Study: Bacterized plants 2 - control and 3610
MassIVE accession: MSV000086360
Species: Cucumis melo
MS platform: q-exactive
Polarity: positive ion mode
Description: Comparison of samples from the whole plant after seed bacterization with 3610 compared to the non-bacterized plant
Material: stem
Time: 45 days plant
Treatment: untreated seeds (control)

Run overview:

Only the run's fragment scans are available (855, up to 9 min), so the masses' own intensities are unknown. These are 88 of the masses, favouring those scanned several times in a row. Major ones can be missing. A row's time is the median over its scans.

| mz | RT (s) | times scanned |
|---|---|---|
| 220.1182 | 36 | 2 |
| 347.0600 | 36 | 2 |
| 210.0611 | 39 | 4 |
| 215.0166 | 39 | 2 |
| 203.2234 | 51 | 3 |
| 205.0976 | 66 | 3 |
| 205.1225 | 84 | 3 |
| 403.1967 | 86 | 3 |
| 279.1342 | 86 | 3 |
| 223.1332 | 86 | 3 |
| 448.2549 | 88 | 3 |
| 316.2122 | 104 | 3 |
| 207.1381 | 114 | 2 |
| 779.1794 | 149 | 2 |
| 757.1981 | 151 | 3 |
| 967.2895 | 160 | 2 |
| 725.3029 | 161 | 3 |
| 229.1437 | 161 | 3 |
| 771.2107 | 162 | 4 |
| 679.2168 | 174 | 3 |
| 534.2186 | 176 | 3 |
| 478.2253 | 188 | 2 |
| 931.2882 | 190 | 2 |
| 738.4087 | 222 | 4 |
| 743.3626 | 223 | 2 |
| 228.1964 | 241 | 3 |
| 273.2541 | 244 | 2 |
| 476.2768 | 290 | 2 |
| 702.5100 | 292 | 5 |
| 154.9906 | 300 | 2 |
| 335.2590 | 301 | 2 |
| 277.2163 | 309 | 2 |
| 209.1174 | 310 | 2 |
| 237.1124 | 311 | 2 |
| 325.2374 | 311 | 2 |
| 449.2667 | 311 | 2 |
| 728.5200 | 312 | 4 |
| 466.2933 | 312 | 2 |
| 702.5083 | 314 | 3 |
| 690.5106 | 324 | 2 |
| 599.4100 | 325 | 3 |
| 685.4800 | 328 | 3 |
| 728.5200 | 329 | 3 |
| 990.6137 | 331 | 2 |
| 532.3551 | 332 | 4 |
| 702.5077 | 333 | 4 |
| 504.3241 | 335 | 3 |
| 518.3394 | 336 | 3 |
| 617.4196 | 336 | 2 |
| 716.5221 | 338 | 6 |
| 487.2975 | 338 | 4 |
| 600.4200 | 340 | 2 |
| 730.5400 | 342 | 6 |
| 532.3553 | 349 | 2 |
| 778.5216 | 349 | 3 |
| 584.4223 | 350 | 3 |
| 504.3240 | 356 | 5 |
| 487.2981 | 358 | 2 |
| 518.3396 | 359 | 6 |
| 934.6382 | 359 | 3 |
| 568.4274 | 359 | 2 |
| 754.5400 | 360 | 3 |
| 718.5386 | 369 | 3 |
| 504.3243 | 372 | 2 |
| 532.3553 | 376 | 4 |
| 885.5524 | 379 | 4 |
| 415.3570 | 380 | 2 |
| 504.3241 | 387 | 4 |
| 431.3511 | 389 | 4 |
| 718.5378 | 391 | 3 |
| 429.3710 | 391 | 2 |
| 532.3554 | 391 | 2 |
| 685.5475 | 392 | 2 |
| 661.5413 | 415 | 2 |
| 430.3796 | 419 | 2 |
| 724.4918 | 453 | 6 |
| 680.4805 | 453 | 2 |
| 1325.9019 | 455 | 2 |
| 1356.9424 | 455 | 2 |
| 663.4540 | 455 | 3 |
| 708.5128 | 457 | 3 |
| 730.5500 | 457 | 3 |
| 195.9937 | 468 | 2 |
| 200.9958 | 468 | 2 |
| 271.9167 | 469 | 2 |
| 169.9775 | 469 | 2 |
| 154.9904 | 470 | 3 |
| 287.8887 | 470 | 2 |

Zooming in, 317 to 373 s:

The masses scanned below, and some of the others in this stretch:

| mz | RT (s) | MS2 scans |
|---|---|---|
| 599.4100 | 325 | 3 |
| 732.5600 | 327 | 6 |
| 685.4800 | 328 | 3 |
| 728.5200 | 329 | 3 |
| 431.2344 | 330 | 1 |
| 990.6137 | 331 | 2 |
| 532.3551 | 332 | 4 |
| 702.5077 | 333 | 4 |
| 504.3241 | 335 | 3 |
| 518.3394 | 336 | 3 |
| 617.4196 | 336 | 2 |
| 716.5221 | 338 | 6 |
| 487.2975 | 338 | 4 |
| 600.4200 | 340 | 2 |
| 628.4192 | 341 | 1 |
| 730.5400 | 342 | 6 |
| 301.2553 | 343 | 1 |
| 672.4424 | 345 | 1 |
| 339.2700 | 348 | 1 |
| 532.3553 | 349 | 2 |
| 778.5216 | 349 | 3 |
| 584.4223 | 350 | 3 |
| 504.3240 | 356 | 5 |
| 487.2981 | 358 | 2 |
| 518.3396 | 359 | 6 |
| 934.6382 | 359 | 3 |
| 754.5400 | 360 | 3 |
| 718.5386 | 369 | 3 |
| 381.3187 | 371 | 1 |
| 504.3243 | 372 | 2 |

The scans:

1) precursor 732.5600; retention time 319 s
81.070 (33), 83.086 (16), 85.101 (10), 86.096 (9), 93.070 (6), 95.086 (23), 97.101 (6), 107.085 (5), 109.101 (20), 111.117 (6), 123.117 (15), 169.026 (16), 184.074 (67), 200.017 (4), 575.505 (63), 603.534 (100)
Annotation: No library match. No confident formula. Fragments with one fitting formula: 123.117 C9H15+, 111.117 C8H15+, 109.101 C8H13+, 97.101 C7H13+, 95.086 C7H11+, 93.070 C7H9+, 86.096 C5H12N+, 85.101 C6H13+, 83.086 C6H11+, 81.070 C6H9+.

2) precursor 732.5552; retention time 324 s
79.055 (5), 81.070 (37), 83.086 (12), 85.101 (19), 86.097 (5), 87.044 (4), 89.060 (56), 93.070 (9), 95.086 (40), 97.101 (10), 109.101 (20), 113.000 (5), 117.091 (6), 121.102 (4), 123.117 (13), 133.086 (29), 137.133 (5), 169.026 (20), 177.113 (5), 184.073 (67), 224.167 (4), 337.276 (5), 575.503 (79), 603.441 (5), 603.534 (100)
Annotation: Ion formula C40H79NO8P+; adduct and structure open. A better scan would help confirm this.
Peaks: m/z 603.534 C39H71O4+; m/z 603.441 C33H64O7P+; m/z 575.503 C37H67O4+; m/z 184.073 C5H15NO4P+; m/z 169.026 C4H10O5P+; m/z 137.133 C10H17+; m/z 123.117 C9H15+; m/z 121.102 C9H13+; m/z 117.091 C6H13O2+; m/z 113.000 CH6O4P+; m/z 109.101 C8H13+; m/z 97.101 C7H13+; m/z 95.086 C7H11+; m/z 93.070 C7H9+; m/z 87.044 C4H7O2+; m/z 85.101 C6H13+; m/z 83.086 C6H11+; m/z 81.070 C6H9+; m/z 79.055 C6H7+

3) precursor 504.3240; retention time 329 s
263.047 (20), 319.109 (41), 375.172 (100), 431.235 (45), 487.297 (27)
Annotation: Tentatively CC(C)(C)c1cc2c(c(C(C)(C)C)c1)OP(=O)(O)Oc1c(cc(C(C)(C)C)cc1C(C)(C)C)C2 (C29H43O4P, [M+NH4]+).
Peaks: m/z 487.297 C29H44O4P+; m/z 431.235 C25H36O4P+; m/z 375.172 C21H28O4P+; m/z 319.109 C17H20O4P+; m/z 263.047 C13H12O4P+
Possible structures for C29H43O4P [M+NH4]+ (probability): CC(C)(C)c1cc2c(c(C(C)(C)C)c1)OP(=O)(O)Oc1c(cc(C(C)(C)C)cc1C(C)(C)C)C2 63%; something else 37%

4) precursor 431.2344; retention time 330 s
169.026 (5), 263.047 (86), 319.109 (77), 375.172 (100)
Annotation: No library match. Formula candidates: C22H36N2NaO3S+ 0.16. Losses from the precursor: C4H8 to 375.172.

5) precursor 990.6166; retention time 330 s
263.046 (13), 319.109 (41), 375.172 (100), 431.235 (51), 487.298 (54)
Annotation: Appears at about the same time as scan 3, and the two masses fit one molecule, C29H43O4P, as [M+NH4]+ there and [2M+NH4]+ here. That would make the ion C58H90NO8P2+.
Peaks: m/z 487.298 C29H44O4P+; m/z 431.235 C25H36O4P+; m/z 375.172 C21H28O4P+; m/z 319.109 C17H20O4P+; m/z 263.046 C13H12O4P+

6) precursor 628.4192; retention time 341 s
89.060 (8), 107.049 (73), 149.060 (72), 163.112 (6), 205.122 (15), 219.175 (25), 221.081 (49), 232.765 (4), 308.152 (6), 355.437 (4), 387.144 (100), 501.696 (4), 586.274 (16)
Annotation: Ion C37H58NO7+, likely [M+NH4]+ of C37H54O7; structure open.
Peaks: m/z 387.144 C21H23O7+; m/z 221.081 C12H13O4+; m/z 219.175 C15H23O+; m/z 205.122 C13H17O2+; m/z 163.112 C11H15O+; m/z 149.060 C9H9O2+; m/z 107.049 C7H7O+
Possible structures for C37H54O7 [M+NH4]+ (probability): CC(C)(C)c1cc(CCC(=O)OCC(=O)COC(=O)CCc2cc(C(C)(C)C)c(O)c(C(C)(C)C)c2)cc(C(C)(C)C)c1O (in silico) 14%; CC(C)(C)c1cc(CCC(=O)OCCC(=O)OC(=O)CCc2cc(C(C)(C)C)c(O)c(C(C)(C)C)c2)cc(C(C)(C)C)c1O (in silico) 4%; something else 82%

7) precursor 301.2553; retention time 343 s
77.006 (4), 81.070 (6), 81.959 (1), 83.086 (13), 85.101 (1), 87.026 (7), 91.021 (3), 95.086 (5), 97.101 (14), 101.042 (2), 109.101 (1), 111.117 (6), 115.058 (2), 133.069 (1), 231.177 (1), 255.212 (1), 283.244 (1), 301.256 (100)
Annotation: Ion C18H37OS+, likely [M+H]+ of C18H36OS; structure open.
Peaks: m/z 301.256 C18H37OS+ (precursor); m/z 133.069 C6H13OS+; m/z 115.058 C6H11S+; m/z 111.117 C8H15+; m/z 109.101 C8H13+; m/z 101.042 C5H9S+; m/z 97.101 C7H13+; m/z 95.086 C7H11+; m/z 91.021 C3H7OS+; m/z 87.026 C4H7S+; m/z 85.101 C6H13+; m/z 83.086 C6H11+; m/z 81.070 C6H9+; m/z 77.006 C2H5OS+

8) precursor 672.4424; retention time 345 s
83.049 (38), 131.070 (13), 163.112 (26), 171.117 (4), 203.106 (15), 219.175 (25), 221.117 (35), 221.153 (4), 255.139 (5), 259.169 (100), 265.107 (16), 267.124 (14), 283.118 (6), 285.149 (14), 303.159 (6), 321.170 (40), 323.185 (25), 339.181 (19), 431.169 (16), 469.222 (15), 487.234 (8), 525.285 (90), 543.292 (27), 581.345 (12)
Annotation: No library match. No confident formula. Fragments with one fitting formula: 163.112 C11H15O+, 83.049 C5H7O+.

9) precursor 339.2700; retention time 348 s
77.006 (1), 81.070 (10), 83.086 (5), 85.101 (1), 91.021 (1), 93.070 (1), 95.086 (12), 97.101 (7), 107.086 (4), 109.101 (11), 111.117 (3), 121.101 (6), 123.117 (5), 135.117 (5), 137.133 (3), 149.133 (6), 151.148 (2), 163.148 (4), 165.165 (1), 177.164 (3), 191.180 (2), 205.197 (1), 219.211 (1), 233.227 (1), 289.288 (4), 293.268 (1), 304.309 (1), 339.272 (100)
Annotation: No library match. Formula candidates: C24H35O+ 0.66. If C24H35O+: peaks explained: 233.227 C17H29+, 219.211 C16H27+, 191.180 C14H23+, 177.164 C13H21+, 165.165 C12H21+, 163.148 C12H19+, 151.148 C11H19+, 149.133 C11H17+, 137.133 C10H17+, 135.117 C10H15+, 123.117 C9H15+, 121.101 C9H13+, 111.117 C8H15+, 109.101 C8H13+, 107.086 C8H11+, 97.101 C7H13+, 95.086 C7H11+, 93.070 C7H9+, 85.101 C6H13+, 83.086 C6H11+, 81.070 C6H9+.

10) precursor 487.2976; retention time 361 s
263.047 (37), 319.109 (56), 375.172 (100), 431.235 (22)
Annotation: Tentatively CC(C)(C)c1cc2c(c(C(C)(C)C)c1)OP(=O)(O)Oc1c(cc(C(C)(C)C)cc1C(C)(C)C)C2 (C29H43O4P, [M+H]+). Class: Organic phosphoric acids and derivatives.
Peaks: m/z 431.235 C25H36O4P+; m/z 375.172 C21H28O4P+; m/z 319.109 C17H20O4P+; m/z 263.047 C13H12O4P+
Possible structures for C29H43O4P [M+H]+ (probability): CC(C)(C)c1cc2c(c(C(C)(C)C)c1)OP(=O)(O)Oc1c(cc(C(C)(C)C)cc1C(C)(C)C)C2 54%; CC(C)(C)c1ccc2c(C(C)(C)C)c1Cc1c(C(C)(C)C)ccc(c1C(C)(C)C)OP(=O)(O)O2 4%; COP1(=O)Oc2c(cc(C(C)(C)C)cc2C(C)(C)C)-c2cc(C(C)(C)C)cc(C(C)(C)C)c2O1 4%; CC(C)(C)c1cc2c(c(C(C)(C)C)c1)Cc1c(cc(C(C)(C)C)cc1C(C)(C)C)OP(=O)(O)O2 4%; something else 34%

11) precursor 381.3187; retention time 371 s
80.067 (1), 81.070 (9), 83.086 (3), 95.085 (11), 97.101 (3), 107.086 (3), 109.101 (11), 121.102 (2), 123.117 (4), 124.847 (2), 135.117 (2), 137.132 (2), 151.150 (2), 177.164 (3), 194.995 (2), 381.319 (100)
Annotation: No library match. Formula candidates: C24H45OS+ 0.19. Fragments with one fitting formula: 137.132 C10H17+, 135.117 C10H15+, 123.117 C9H15+, 121.102 C9H13+, 109.101 C8H13+, 107.086 C8H11+, 97.101 C7H13+, 95.085 C7H11+, 83.086 C6H11+, 81.070 C6H9+.

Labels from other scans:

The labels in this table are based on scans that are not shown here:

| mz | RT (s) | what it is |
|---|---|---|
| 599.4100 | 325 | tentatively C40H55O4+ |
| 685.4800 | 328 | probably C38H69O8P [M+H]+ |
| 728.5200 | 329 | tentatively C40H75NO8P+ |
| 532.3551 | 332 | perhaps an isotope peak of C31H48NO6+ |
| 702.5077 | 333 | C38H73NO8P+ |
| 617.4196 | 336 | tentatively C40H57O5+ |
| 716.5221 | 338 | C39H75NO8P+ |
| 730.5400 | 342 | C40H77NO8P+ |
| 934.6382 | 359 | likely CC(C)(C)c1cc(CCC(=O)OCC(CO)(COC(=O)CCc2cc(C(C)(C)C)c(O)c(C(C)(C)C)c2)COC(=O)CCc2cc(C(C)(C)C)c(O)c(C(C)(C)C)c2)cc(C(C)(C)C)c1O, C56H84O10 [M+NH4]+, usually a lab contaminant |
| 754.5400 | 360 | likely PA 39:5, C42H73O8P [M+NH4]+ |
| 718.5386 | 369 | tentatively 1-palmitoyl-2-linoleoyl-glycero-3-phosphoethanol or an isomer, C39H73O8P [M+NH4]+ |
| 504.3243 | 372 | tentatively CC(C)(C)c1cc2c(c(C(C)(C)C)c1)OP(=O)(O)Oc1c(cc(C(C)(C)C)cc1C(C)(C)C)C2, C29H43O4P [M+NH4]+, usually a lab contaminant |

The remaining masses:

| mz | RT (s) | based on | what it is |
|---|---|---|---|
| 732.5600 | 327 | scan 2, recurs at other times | probably C40H79NO8P+ (perhaps background, or a peak's tail) |
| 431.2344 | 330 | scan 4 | not assigned |
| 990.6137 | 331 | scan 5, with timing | probably [2M+NH4]+ of the molecule that gives 504.3241 (C29H43O4P), usually a lab contaminant |
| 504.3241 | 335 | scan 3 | tentatively CC(C)(C)c1cc2c(c(C(C)(C)C)c1)OP(=O)(O)Oc1c(cc(C(C)(C)C)cc1C(C)(C)C)C2, C29H43O4P [M+NH4]+, usually a lab contaminant |
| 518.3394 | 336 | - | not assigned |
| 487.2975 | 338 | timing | probably [M+H]+ of the molecule that gives 504.3241 (C29H43O4P), usually a lab contaminant |
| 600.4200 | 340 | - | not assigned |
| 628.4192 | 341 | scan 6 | probably C37H54O7 [M+NH4]+ |
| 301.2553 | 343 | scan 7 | probably C18H36OS [M+H]+ |
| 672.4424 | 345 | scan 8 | not assigned |
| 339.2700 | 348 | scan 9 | not assigned |
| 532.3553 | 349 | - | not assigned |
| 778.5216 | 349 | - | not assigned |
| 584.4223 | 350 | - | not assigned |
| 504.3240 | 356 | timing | probably [M+NH4]+ of the molecule that gives 487.2981 (C29H43O4P), usually a lab contaminant |
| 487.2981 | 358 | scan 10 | tentatively CC(C)(C)c1cc2c(c(C(C)(C)C)c1)OP(=O)(O)Oc1c(cc(C(C)(C)C)cc1C(C)(C)C)C2, C29H43O4P [M+H]+, usually a lab contaminant |
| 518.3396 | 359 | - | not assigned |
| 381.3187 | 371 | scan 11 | not assigned |

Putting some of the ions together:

- At 335 s, 3 masses probably come from one molecule, tentatively CC(C)(C)c1cc2c(c(C(C)(C)C)c1)OP(=O)(O)Oc1c(cc(C(C)(C)C)cc1C(C)(C)C)C2 (C29H43O4P), usually a lab contaminant: 504.3241 [M+NH4]+, 487.2975 [M+H]+ and 990.6137 [2M+NH4]+.
- At 358 s, 2 masses probably come from one molecule, tentatively CC(C)(C)c1cc2c(c(C(C)(C)C)c1)OP(=O)(O)Oc1c(cc(C(C)(C)C)cc1C(C)(C)C)C2 (C29H43O4P), usually a lab contaminant: 487.2981 [M+H]+ and 504.3240 [M+NH4]+.